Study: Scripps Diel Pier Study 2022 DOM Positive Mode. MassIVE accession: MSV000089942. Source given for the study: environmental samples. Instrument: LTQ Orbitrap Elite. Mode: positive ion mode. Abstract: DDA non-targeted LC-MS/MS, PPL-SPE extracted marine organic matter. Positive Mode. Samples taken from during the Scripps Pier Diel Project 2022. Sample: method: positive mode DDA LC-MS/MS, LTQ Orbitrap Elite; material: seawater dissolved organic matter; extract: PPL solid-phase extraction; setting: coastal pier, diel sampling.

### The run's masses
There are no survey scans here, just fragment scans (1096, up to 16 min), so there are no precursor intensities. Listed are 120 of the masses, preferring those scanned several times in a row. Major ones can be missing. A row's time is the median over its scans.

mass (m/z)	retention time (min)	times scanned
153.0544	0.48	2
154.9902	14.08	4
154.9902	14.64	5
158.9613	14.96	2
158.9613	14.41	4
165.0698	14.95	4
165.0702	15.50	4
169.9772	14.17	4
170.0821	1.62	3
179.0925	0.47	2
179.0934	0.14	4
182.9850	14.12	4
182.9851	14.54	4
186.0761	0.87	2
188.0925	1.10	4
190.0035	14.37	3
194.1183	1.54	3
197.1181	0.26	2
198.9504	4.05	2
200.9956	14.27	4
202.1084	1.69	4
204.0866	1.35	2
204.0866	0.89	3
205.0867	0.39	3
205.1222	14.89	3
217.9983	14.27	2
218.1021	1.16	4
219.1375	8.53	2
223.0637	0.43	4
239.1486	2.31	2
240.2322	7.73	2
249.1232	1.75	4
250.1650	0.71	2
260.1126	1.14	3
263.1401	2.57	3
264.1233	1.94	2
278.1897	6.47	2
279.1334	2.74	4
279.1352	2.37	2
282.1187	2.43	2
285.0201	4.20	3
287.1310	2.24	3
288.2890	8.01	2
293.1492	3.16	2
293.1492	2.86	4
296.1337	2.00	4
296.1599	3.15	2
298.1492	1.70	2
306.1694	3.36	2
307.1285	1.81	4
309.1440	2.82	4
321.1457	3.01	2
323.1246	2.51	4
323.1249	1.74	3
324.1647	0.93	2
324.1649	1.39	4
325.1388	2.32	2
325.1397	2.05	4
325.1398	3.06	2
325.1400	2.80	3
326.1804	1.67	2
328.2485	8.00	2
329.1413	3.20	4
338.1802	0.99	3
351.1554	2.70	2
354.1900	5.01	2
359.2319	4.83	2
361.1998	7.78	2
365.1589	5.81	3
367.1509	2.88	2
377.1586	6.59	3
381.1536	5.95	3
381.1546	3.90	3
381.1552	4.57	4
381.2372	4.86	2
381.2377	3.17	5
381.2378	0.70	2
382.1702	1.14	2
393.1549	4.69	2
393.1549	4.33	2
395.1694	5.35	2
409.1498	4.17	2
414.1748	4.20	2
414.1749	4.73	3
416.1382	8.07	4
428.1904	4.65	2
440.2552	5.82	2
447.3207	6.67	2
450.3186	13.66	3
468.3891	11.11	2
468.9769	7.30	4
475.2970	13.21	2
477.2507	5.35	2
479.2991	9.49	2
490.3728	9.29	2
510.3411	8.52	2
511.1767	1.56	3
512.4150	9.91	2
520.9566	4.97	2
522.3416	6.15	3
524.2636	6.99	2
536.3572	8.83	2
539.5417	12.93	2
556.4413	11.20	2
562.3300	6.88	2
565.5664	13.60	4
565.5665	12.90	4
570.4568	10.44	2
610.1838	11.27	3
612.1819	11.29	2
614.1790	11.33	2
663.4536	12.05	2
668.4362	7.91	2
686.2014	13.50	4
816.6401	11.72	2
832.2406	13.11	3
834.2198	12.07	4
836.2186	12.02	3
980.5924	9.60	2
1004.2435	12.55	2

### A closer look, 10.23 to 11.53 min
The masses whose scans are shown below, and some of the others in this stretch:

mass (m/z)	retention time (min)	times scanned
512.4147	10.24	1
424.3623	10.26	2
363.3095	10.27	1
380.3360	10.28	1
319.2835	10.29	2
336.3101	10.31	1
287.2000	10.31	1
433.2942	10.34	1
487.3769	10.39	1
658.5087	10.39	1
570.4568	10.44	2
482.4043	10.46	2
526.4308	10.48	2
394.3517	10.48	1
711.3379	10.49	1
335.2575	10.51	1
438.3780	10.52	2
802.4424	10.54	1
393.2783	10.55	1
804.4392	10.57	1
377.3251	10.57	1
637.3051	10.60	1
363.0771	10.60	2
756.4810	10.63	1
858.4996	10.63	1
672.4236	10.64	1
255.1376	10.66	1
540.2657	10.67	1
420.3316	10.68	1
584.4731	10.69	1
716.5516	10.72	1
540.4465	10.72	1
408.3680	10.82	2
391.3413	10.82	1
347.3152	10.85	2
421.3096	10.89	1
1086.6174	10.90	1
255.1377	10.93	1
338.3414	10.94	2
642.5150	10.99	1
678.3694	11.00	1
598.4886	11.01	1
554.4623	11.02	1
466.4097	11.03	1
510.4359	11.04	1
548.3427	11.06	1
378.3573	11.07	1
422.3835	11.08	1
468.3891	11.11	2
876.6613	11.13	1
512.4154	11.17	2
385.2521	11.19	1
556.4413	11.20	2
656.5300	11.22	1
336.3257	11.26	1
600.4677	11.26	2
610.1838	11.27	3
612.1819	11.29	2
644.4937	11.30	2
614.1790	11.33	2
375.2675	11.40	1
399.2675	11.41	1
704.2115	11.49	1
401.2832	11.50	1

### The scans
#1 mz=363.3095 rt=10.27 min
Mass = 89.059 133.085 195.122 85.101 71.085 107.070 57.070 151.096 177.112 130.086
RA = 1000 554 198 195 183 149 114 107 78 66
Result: Neutral formula C20H42O5 ([M+H]+); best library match 3,6,9,12-Tetraoxatetracosan-1-ol, SMILES CCCCCCCCCCCCOCCOCCOCCOCCO. The spectrum does not place double bonds or branches.
Peak formulas, by exact mass:
- 195.122 C8H19O5+
- 151.096 C6H15O4+
- 107.070 C4H11O3+
- 85.101 C6H13+
- 71.085 C5H11+
- 57.070 C4H9+

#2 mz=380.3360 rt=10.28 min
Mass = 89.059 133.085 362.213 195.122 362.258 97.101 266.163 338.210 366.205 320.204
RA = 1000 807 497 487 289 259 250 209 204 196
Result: Appears at about the same time as scan 1, and together they fit one molecule, C20H42O5, as [M+H]+ there and [M+NH4]+ here. [M+NH4]+ of C20H42O5; probably 3,6,9,12-Tetraoxatetracosan-1-ol, CCCCCCCCCCCCOCCOCCOCCOCCO or a near isomer. (p = 0.79). Likely class: Organooxygen compounds.
Peak formulas, by exact mass:
- 195.122 C8H19O5+
- 97.101 C7H13+

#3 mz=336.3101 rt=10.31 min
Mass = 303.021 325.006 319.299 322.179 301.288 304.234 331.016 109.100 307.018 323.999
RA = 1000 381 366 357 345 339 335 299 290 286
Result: Best ion formula, uncertain: C18H42NO4+. A better scan would help confirm this.

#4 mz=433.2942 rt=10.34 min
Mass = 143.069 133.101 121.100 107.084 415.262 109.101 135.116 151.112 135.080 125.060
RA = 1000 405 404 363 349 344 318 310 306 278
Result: Ion formula C26H41O5+; adduct and structure open. A better scan would help confirm this. (p = 0.91).
Peak formulas, by exact mass:
- 151.112 C10H15O+
- 143.069 C7H11O3+
- 135.116 C10H15+
- 135.080 C9H11O+
- 133.101 C10H13+
- 125.060 C7H9O2+
- 121.100 C9H13+
- 109.101 C8H13+
- 107.084 C8H11+

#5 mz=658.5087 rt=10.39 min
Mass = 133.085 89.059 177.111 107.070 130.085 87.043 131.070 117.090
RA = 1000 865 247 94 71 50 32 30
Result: Likely formula C33H68O11 ([M+NH4]+, ion C33H72NO11+). (p = 0.76). Likely class: Organooxygen compounds.
Candidates for C33H68O11 [M+NH4]+, with the chance of each:
- C13-Alcohol-10-ethoxylate, CCCCCCCCCCCCCOCCOCCOCCOCCOCCOCCOCCOCCOCCOCCO, p=0.23
- CCCCCCCCCCCC(C)OCCOCCOCCOCCOCCOCCOCCOCCOCCOCCO, p=0.20
- CC(C)CCCCCCCCCCOCCOCCOCCOCCOCCOCCOCCOCCOCCOCCO, p=0.05
- something else, p=0.52
Peak formulas, by exact mass:
- 177.111 C8H17O4+
- 133.085 C6H13O3+
- 107.070 C4H11O3+
- 89.059 C4H9O2+
- 87.043 C4H7O2+

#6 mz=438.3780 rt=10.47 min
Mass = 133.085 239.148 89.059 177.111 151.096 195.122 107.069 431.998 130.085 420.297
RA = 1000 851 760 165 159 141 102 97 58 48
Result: Likely formula C23H48O6 ([M+NH4]+, ion C23H52NO6+). (p = 0.88).
Candidates for C23H48O6 [M+NH4]+, with the chance of each:
- 2-[2-[2-[2-(2-tridecoxyethoxy)ethoxy]ethoxy]ethoxy]ethanol, CCCCCCCCCCCCCOCCOCCOCCOCCOCCO, p=0.20
- CCCCCCCCCCCC(C)OCCOCCOCCOCCOCCO (in silico), p=0.11
- something else, p=0.69
Peak formulas, by exact mass:
- 239.148 C10H23O6+
- 195.122 C8H19O5+
- 151.096 C6H15O4+
- 107.069 C4H11O3+

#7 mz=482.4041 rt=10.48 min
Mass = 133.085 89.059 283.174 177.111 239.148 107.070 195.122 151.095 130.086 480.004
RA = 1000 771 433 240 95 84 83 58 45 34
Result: Likely formula C25H52O7 ([M+NH4]+, ion C25H56NO7+). (p = 0.88). Likely class: Organooxygen compounds.
Candidates for C25H52O7 [M+NH4]+, with the chance of each:
- CCCCCCCCCCCCCOCCOCCOCCOCCOCCOCCO, p=0.19
- CCCCCCCCCCCC(C)OCCOCCOCCOCCOCCOCCO (in silico), p=0.08
- something else, p=0.73
Peak formulas, by exact mass:
- 283.174 C12H27O7+
- 239.148 C10H23O6+
- 195.122 C8H19O5+
- 151.095 C6H15O4+
- 107.070 C4H11O3+

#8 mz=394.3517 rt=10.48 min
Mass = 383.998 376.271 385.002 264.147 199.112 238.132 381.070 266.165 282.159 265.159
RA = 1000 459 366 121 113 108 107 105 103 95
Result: No confident match or formula.

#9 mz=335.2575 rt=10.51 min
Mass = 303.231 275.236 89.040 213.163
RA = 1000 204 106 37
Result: Likely formula C21H34O3 ([M+H]+, ion C21H35O3+). (p = 0.87).
Peak formulas, by exact mass:
- 303.231 C20H31O2+ (CH4O lost)
- 275.236 C19H31O+ (C2H4O2 lost)

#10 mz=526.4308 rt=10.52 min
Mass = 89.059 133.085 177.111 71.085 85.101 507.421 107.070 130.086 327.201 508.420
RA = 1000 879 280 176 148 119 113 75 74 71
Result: [M+NH4]+ of C27H56O8; a weak lead is CCCCCCCCCCCCCOCCOCCOCCOCCOCCOCCOCCO or something close to it. (p = 0.52). Likely class: Organooxygen compounds.
Candidates for C27H56O8 [M+NH4]+, with the chance of each:
- CCCCCCCCCCCCCOCCOCCOCCOCCOCCOCCOCCO, p=0.39
- CC(C)CCCCCCCCCCOCCOCCOCCOCCOCCOCCOCCO, p=0.04
- something else, p=0.57
Peak formulas, by exact mass:
- 508.420 C27H58NO7+ (H2O lost)
- 327.201 C14H31O8+
- 107.070 C4H11O3+
- 85.101 C6H13+
- 71.085 C5H11+

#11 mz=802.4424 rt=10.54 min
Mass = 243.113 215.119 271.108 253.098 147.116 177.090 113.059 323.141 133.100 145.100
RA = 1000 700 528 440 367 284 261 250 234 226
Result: Small ions: 147.116 C11H15+, 145.100 C11H13+, 133.100 C10H13+, 113.059 C6H9O2+.

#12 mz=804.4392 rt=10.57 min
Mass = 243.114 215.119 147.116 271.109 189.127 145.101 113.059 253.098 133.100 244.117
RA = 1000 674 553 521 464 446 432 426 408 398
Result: Small ions: 147.116 C11H15+, 145.101 C11H13+, 133.100 C10H13+.

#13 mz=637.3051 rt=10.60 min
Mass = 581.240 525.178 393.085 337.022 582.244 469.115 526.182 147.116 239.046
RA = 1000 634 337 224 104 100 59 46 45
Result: Best ion formula, uncertain: C33H51O8P2+. (p = 0.58).
Candidates for C33H50O8P2 [M+H]+, with the chance of each:
- CC(C)(C)c1ccc(OP2(=O)OCC3(CO2)COP(=O)(Oc2ccc(C(C)(C)C)cc2C(C)(C)C)OC3)c(C(C)(C)C)c1, p=0.47
- something else, p=0.53
Peak formulas, by exact mass:
- 581.240 C29H43O8P2+ (C4H8 lost)
- 525.178 C25H35O8P2+
- 469.115 C21H27O8P2+
- 393.085 C15H23O8P2+
- 337.022 C11H15O8P2+
- 239.046 C11H12O4P+
- 147.116 C11H15+

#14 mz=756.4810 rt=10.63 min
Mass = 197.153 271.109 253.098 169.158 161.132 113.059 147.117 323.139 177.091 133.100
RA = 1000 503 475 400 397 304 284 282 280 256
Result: Candidate ion formulas, none certain: C40H71NO10P+ 0.54. The first would be C40H70NO10P as [M+H]+. Assuming C40H71NO10P+: assigned ions: 323.139 C17H24O4P+, 271.109 C13H20O4P+, 253.098 C13H18O3P+, 197.153 C12H21O2+, 177.091 C11H13O2+, 169.158 C11H21O+, 161.132 C12H17+, 147.117 C11H15+, 133.100 C10H13+, 113.059 C6H9O2+.

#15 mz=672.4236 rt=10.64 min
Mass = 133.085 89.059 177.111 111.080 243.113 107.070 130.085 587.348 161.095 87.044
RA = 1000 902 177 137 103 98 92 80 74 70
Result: Small ions: 133.085 C6H13O3+, 111.080 C7H11O+, 107.070 C4H11O3+, 89.059 C4H9O2+, 87.044 C4H7O2+. Commonly read as 133.085 (polyethylene glycol unit), 89.059 (polyethylene glycol unit), though other structures fit.

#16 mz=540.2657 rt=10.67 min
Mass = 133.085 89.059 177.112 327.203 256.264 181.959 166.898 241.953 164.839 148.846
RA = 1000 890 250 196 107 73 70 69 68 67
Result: Small ions: 89.059 C4H9O2+. Commonly read as 89.059 (polyethylene glycol unit), though other structures fit.

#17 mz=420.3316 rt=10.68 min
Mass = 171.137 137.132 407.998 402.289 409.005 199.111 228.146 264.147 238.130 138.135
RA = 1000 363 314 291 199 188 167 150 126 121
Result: [M+NH4]+ of C22H42O6; a weak lead is Triethylene glycol bis(2-ethylhexanoate), CCCCC(CC)C(=O)OCCOCCOCCOC(=O)C(CC)CCCC or something close to it. (p = 0.58).
Candidates for C22H42O6 [M+NH4]+, with the chance of each:
- Triethylene glycol bis(2-ethylhexanoate), CCCCC(CC)C(=O)OCCOCCOCCOC(=O)C(CC)CCCC, p=0.09
- Span 40, CCCCCCCCCCCCCCCC(=O)OCC(O)C1OCC(O)C1O, p=0.04
- something else, p=0.87
Peak formulas, by exact mass:
- 199.111 C14H15O+
- 171.137 C10H19O2+
- 137.132 C10H17+

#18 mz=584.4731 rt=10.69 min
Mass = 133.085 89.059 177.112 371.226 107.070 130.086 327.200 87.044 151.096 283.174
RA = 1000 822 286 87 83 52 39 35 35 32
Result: [M+NH4]+ of C30H62O9; a weak lead is CCCCCCCCCCCCCCOCCOCCOCCOCCOCCOCCOCCOCCO or something close to it. (p = 0.59). Likely class: Organooxygen compounds.
Peak formulas, by exact mass:
- 371.226 C16H35O9+
- 177.112 C8H17O4+
- 133.085 C6H13O3+
- 107.070 C4H11O3+
- 89.059 C4H9O2+

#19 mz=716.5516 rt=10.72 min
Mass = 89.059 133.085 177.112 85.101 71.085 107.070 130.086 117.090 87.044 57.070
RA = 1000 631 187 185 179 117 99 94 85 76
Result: [M+NH4]+ of C36H74O12; a weak lead is CCCCCCCCCCCCCCOCCOCCOCCOCCOCCOCCOCCOCCOCCOCCOCCO or something close to it. (p = 0.55).
Peak formulas, by exact mass:
- 177.112 C8H17O4+
- 133.085 C6H13O3+
- 117.090 C6H13O2+
- 107.070 C4H11O3+
- 89.059 C4H9O2+
- 87.044 C4H7O2+
- 85.101 C6H13+
- 71.085 C5H11+
- 57.070 C4H9+

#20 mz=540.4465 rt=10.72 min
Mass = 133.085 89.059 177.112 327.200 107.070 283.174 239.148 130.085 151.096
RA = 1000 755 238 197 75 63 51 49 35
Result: [M+NH4]+ of C28H58O8; a weak lead is CCCCCCCCCCCCCCOCCOCCOCCOCCOCCOCCOCCO or something close to it. (p = 0.59). Likely class: Organooxygen compounds.
Peak formulas, by exact mass:
- 327.200 C14H31O8+
- 283.174 C12H27O7+
- 239.148 C10H23O6+
- 107.070 C4H11O3+

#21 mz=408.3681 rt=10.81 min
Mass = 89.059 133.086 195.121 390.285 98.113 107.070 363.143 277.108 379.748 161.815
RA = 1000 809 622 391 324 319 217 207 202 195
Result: [M+NH4]+ of C22H46O5; a weak lead is 2-[2-[2-(2-tetradecoxyethoxy)ethoxy]ethoxy]ethanol, CCCCCCCCCCCCCCOCCOCCOCCOCCO or something close to it. (p = 0.59). Likely class: Organooxygen compounds. A better scan would help confirm this.
Peak formulas, by exact mass:
- 195.121 C8H19O5+
- 107.070 C4H11O3+

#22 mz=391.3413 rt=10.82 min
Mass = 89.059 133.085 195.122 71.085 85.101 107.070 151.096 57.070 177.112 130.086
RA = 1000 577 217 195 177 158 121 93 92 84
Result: [M+H]+ of C22H46O5; a weak lead is 2-[2-[2-(2-tetradecoxyethoxy)ethoxy]ethoxy]ethanol, CCCCCCCCCCCCCCOCCOCCOCCOCCO or something close to it. (p = 0.64). Likely class: Organooxygen compounds.
Peak formulas, by exact mass:
- 195.122 C8H19O5+
- 151.096 C6H15O4+
- 107.070 C4H11O3+
- 85.101 C6H13+
- 71.085 C5H11+
- 57.070 C4H9+

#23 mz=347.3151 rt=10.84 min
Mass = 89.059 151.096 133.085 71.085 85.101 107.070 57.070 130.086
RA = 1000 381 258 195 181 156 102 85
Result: [M+H]+ of C20H42O4; probably 2-[2-(2-tetradecoxyethoxy)ethoxy]ethanol, CCCCCCCCCCCCCCOCCOCCOCCO or a near isomer. (p = 0.71). Likely class: Organooxygen compounds.
Peak formulas, by exact mass:
- 151.096 C6H15O4+
- 107.070 C4H11O3+
- 85.101 C6H13+
- 71.085 C5H11+
- 57.070 C4H9+

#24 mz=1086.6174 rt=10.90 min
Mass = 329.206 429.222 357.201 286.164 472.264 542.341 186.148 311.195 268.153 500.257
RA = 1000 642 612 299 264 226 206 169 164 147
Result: Likely formula C51H84N6O18 ([M+NH4]+, ion C51H88N7O18+). (p = 0.72).
Peak formulas, by exact mass:
- 186.148 C10H20NO2+

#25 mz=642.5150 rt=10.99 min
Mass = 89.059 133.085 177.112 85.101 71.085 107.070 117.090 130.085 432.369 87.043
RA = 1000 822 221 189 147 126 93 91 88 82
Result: [M+NH4]+ of C33H68O10; a weak lead is CCCCCCCCCCCCCCCOCCOCCOCCOCCOCCOCCOCCOCCOCCO or something close to it. (p = 0.56). Likely class: Organooxygen compounds.
Peak formulas, by exact mass:
- 177.112 C8H17O4+
- 133.085 C6H13O3+
- 117.090 C6H13O2+
- 107.070 C4H11O3+
- 89.059 C4H9O2+
- 87.043 C4H7O2+
- 85.101 C6H13+
- 71.085 C5H11+

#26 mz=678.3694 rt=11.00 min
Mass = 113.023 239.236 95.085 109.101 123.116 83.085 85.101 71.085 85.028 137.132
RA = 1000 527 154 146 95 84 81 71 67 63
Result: Best ion formula, uncertain: C32H56NO14+. (p = 0.51).
Peak formulas, by exact mass:
- 239.236 C16H31O+
- 137.132 C10H17+
- 123.116 C9H15+
- 113.023 C5H5O3+
- 109.101 C8H13+
- 95.085 C7H11+
- 85.101 C6H13+
- 85.028 C4H5O2+
- 83.085 C6H11+
- 71.085 C5H11+

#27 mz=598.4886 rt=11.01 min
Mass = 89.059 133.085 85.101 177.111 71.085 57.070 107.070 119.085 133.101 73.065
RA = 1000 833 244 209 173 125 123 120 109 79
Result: [M+NH4]+ of C31H64O9; a weak lead is CCCCCCCCCCCCCCCOCCOCCOCCOCCOCCOCCOCCOCCO or something close to it. (p = 0.57). Likely class: Organooxygen compounds.
Peak formulas, by exact mass:
- 133.101 C10H13+
- 119.085 C9H11+
- 107.070 C4H11O3+
- 85.101 C6H13+
- 73.065 C4H9O+
- 71.085 C5H11+
- 57.070 C4H9+

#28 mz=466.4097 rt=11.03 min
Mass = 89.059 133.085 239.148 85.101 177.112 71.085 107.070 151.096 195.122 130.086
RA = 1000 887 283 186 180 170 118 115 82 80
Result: [M+NH4]+ of C25H52O6; a weak lead is CCCCCCCCCCCCCCCOCCOCCOCCOCCOCCO or something close to it. (p = 0.52). Likely class: Organooxygen compounds.
Peak formulas, by exact mass:
- 239.148 C10H23O6+
- 195.122 C8H19O5+
- 151.096 C6H15O4+
- 107.070 C4H11O3+
- 85.101 C6H13+
- 71.085 C5H11+

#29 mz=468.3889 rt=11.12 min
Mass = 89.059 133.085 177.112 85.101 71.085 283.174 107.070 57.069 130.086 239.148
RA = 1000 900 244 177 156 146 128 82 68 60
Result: Likely formula C24H50O7 ([M+NH4]+, ion C24H54NO7+). (p = 0.81). Likely class: Organooxygen compounds.
Candidates for C24H50O7 [M+NH4]+, with the chance of each:
- Hexaethylene glycol monododecyl ether, CCCCCCCCCCCCOCCOCCOCCOCCOCCOCCO, p=0.33
- CCCCCCCCCCC(C)OCCOCCOCCOCCOCCOCCO (in silico), p=0.05
- something else, p=0.62
Peak formulas, by exact mass:
- 283.174 C12H27O7+
- 239.148 C10H23O6+
- 107.070 C4H11O3+
- 85.101 C6H13+
- 71.085 C5H11+
- 57.069 C4H9+

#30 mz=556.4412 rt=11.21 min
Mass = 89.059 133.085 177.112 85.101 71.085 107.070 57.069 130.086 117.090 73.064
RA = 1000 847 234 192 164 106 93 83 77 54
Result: Ion formula C28H62NO9+; adduct and structure open. (p = 1.00). Likely class: Organooxygen compounds.
Peak formulas, by exact mass:
- 177.112 C8H17O4+
- 133.085 C6H13O3+
- 117.090 C6H13O2+
- 107.070 C4H11O3+
- 89.059 C4H9O2+
- 85.101 C6H13+
- 73.064 C4H9O+
- 71.085 C5H11+
- 57.069 C4H9+

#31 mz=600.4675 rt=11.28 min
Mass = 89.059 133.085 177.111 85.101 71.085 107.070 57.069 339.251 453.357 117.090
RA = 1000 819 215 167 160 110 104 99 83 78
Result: Ion formula C30H66NO10+; adduct and structure open. (p = 1.00). Likely class: Organooxygen compounds.
Peak formulas, by exact mass:
- 453.357 C27H49O5+
- 177.111 C8H17O4+
- 133.085 C6H13O3+
- 117.090 C6H13O2+
- 107.070 C4H11O3+
- 89.059 C4H9O2+
- 85.101 C6H13+
- 71.085 C5H11+
- 57.069 C4H9+

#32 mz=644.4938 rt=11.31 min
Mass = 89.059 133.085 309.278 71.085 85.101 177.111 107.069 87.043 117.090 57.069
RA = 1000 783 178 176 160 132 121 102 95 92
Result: Likely formula C32H66O11 ([M+NH4]+, ion C32H70NO11+). (p = 0.96). Likely class: Organooxygen compounds.
Candidates for C32H66O11 [M+NH4]+, with the chance of each:
- CCCCCCCCCCCCOCCOCCOCCOCCOCCOCCOCCOCCOCCOCCO, p=0.53
- something else, p=0.47
Peak formulas, by exact mass:
- 309.278 C20H37O2+
- 177.111 C8H17O4+
- 133.085 C6H13O3+
- 117.090 C6H13O2+
- 107.069 C4H11O3+
- 89.059 C4H9O2+
- 87.043 C4H7O2+
- 85.101 C6H13+
- 71.085 C5H11+
- 57.069 C4H9+

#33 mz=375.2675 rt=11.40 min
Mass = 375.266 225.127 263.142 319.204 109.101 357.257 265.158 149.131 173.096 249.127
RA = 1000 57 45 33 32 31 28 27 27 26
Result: Best ion formula, uncertain: C27H35O+. (p = 0.79).
Peak formulas, by exact mass:
- 375.266 C27H35O+ precursor
- 357.257 C27H33+ (H2O lost)
- 319.204 C23H27O+ (C4H8 lost)
- 265.158 C19H21O+
- 263.142 C19H19O+
- 249.127 C18H17O+
- 225.127 C16H17O+
- 173.096 C12H13O+
- 149.131 C11H17+
- 109.101 C8H13+

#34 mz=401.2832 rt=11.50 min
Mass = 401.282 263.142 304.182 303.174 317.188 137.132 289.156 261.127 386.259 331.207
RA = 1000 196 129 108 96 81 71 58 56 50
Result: Candidate ion formulas, none certain: C29H37O+ 0.80. Assuming C29H37O+: assigned ions: 317.188 C23H25O+, 303.174 C22H23O+, 289.156 C21H21O+, 263.142 C19H19O+, 261.127 C19H17O+, 137.132 C10H17+.

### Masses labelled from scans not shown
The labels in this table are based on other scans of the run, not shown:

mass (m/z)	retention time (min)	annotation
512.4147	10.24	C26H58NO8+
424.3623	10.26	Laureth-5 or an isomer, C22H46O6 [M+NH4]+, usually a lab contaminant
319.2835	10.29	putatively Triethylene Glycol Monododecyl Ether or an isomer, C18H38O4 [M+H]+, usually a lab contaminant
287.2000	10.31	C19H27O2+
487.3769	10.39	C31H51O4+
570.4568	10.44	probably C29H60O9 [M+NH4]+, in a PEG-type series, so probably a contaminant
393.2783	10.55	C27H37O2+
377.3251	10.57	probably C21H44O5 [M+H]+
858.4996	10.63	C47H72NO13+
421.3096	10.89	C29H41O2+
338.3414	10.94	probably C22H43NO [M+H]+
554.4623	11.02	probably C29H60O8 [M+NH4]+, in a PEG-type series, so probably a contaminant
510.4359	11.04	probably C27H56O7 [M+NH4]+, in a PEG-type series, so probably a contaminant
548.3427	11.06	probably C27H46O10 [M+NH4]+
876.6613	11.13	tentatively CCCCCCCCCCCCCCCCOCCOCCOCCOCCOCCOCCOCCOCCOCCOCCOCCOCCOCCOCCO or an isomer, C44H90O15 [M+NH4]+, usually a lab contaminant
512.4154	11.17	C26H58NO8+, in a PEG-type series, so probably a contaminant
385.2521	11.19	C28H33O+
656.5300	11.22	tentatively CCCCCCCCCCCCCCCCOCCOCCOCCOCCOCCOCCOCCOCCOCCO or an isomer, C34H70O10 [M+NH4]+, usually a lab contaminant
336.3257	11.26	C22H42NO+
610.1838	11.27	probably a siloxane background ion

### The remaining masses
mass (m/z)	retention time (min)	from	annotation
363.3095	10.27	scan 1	putatively 3,6,9,12-Tetraoxatetracosan-1-ol or an isomer, C20H42O5 [M+H]+, usually a lab contaminant
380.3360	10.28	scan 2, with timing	probably [M+NH4]+ of the molecule that gives 363.3095 (putatively 3,6,9,12-Tetraoxatetracosan-1-ol or an isomer), usually a lab contaminant
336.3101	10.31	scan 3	tentatively C18H42NO4+
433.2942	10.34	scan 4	probably C26H41O5+
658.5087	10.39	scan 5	probably C33H68O11 [M+NH4]+
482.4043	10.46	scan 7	probably C25H52O7 [M+NH4]+, in a PEG-type series, so probably a contaminant
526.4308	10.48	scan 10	tentatively CCCCCCCCCCCCCOCCOCCOCCOCCOCCOCCOCCO or an isomer, C27H56O8 [M+NH4]+, usually a lab contaminant
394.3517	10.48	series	probably a PEG-type polymer or detergent, in a series with steps of C2H4O
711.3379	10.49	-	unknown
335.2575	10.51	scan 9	probably C21H34O3 [M+H]+
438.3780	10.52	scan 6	probably C23H48O6 [M+NH4]+, in a PEG-type series, so probably a contaminant
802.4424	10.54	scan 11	unknown
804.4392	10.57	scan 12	unknown
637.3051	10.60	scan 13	tentatively C33H51O8P2+
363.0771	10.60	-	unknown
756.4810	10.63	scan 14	unknown
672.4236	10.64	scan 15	unknown
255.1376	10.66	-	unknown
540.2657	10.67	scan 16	unknown
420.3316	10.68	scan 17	tentatively Triethylene glycol bis(2-ethylhexanoate) or an isomer, C22H42O6 [M+NH4]+, usually a lab contaminant
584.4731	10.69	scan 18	tentatively CCCCCCCCCCCCCCOCCOCCOCCOCCOCCOCCOCCOCCO or an isomer, C30H62O9 [M+NH4]+, usually a lab contaminant
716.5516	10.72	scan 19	tentatively CCCCCCCCCCCCCCOCCOCCOCCOCCOCCOCCOCCOCCOCCOCCOCCO or an isomer, C36H74O12 [M+NH4]+, usually a lab contaminant
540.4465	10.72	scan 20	tentatively CCCCCCCCCCCCCCOCCOCCOCCOCCOCCOCCOCCO or an isomer, C28H58O8 [M+NH4]+, usually a lab contaminant
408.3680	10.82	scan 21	tentatively 2-[2-[2-(2-tetradecoxyethoxy)ethoxy]ethoxy]ethanol or an isomer, C22H46O5 [M+NH4]+, usually a lab contaminant
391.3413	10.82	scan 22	tentatively 2-[2-[2-(2-tetradecoxyethoxy)ethoxy]ethoxy]ethanol or an isomer, C22H46O5 [M+H]+, usually a lab contaminant
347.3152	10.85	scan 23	likely 2-[2-(2-tetradecoxyethoxy)ethoxy]ethanol or an isomer, C20H42O4 [M+H]+, usually a lab contaminant
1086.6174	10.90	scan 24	probably C51H84N6O18 [M+NH4]+
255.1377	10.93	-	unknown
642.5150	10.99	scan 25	tentatively CCCCCCCCCCCCCCCOCCOCCOCCOCCOCCOCCOCCOCCOCCO or an isomer, C33H68O10 [M+NH4]+, usually a lab contaminant
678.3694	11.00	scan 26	tentatively C32H56NO14+
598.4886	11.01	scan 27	tentatively CCCCCCCCCCCCCCCOCCOCCOCCOCCOCCOCCOCCOCCO or an isomer, C31H64O9 [M+NH4]+, usually a lab contaminant
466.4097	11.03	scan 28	tentatively CCCCCCCCCCCCCCCOCCOCCOCCOCCOCCO or an isomer, C25H52O6 [M+NH4]+, usually a lab contaminant
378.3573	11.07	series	probably a PEG-type polymer or detergent, in a series with steps of C2H4O
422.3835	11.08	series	probably a PEG-type polymer or detergent, in a series with steps of C2H4O
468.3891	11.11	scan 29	probably C24H50O7 [M+NH4]+, in a PEG-type series, so probably a contaminant
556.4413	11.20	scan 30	C28H62NO9+, in a PEG-type series, so probably a contaminant
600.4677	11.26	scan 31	C30H66NO10+, in a PEG-type series, so probably a contaminant
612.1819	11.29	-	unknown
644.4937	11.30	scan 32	probably C32H66O11 [M+NH4]+, in a PEG-type series, so probably a contaminant
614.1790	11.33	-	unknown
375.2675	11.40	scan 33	tentatively C27H35O+
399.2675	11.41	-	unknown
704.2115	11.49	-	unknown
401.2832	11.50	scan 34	unknown

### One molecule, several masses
- At 10.27 min, 2 masses probably come from one molecule, putatively 3,6,9,12-Tetraoxatetracosan-1-ol or an isomer (C20H42O5), usually a lab contaminant: 363.3095 [M+H]+ and 380.3360 [M+NH4]+.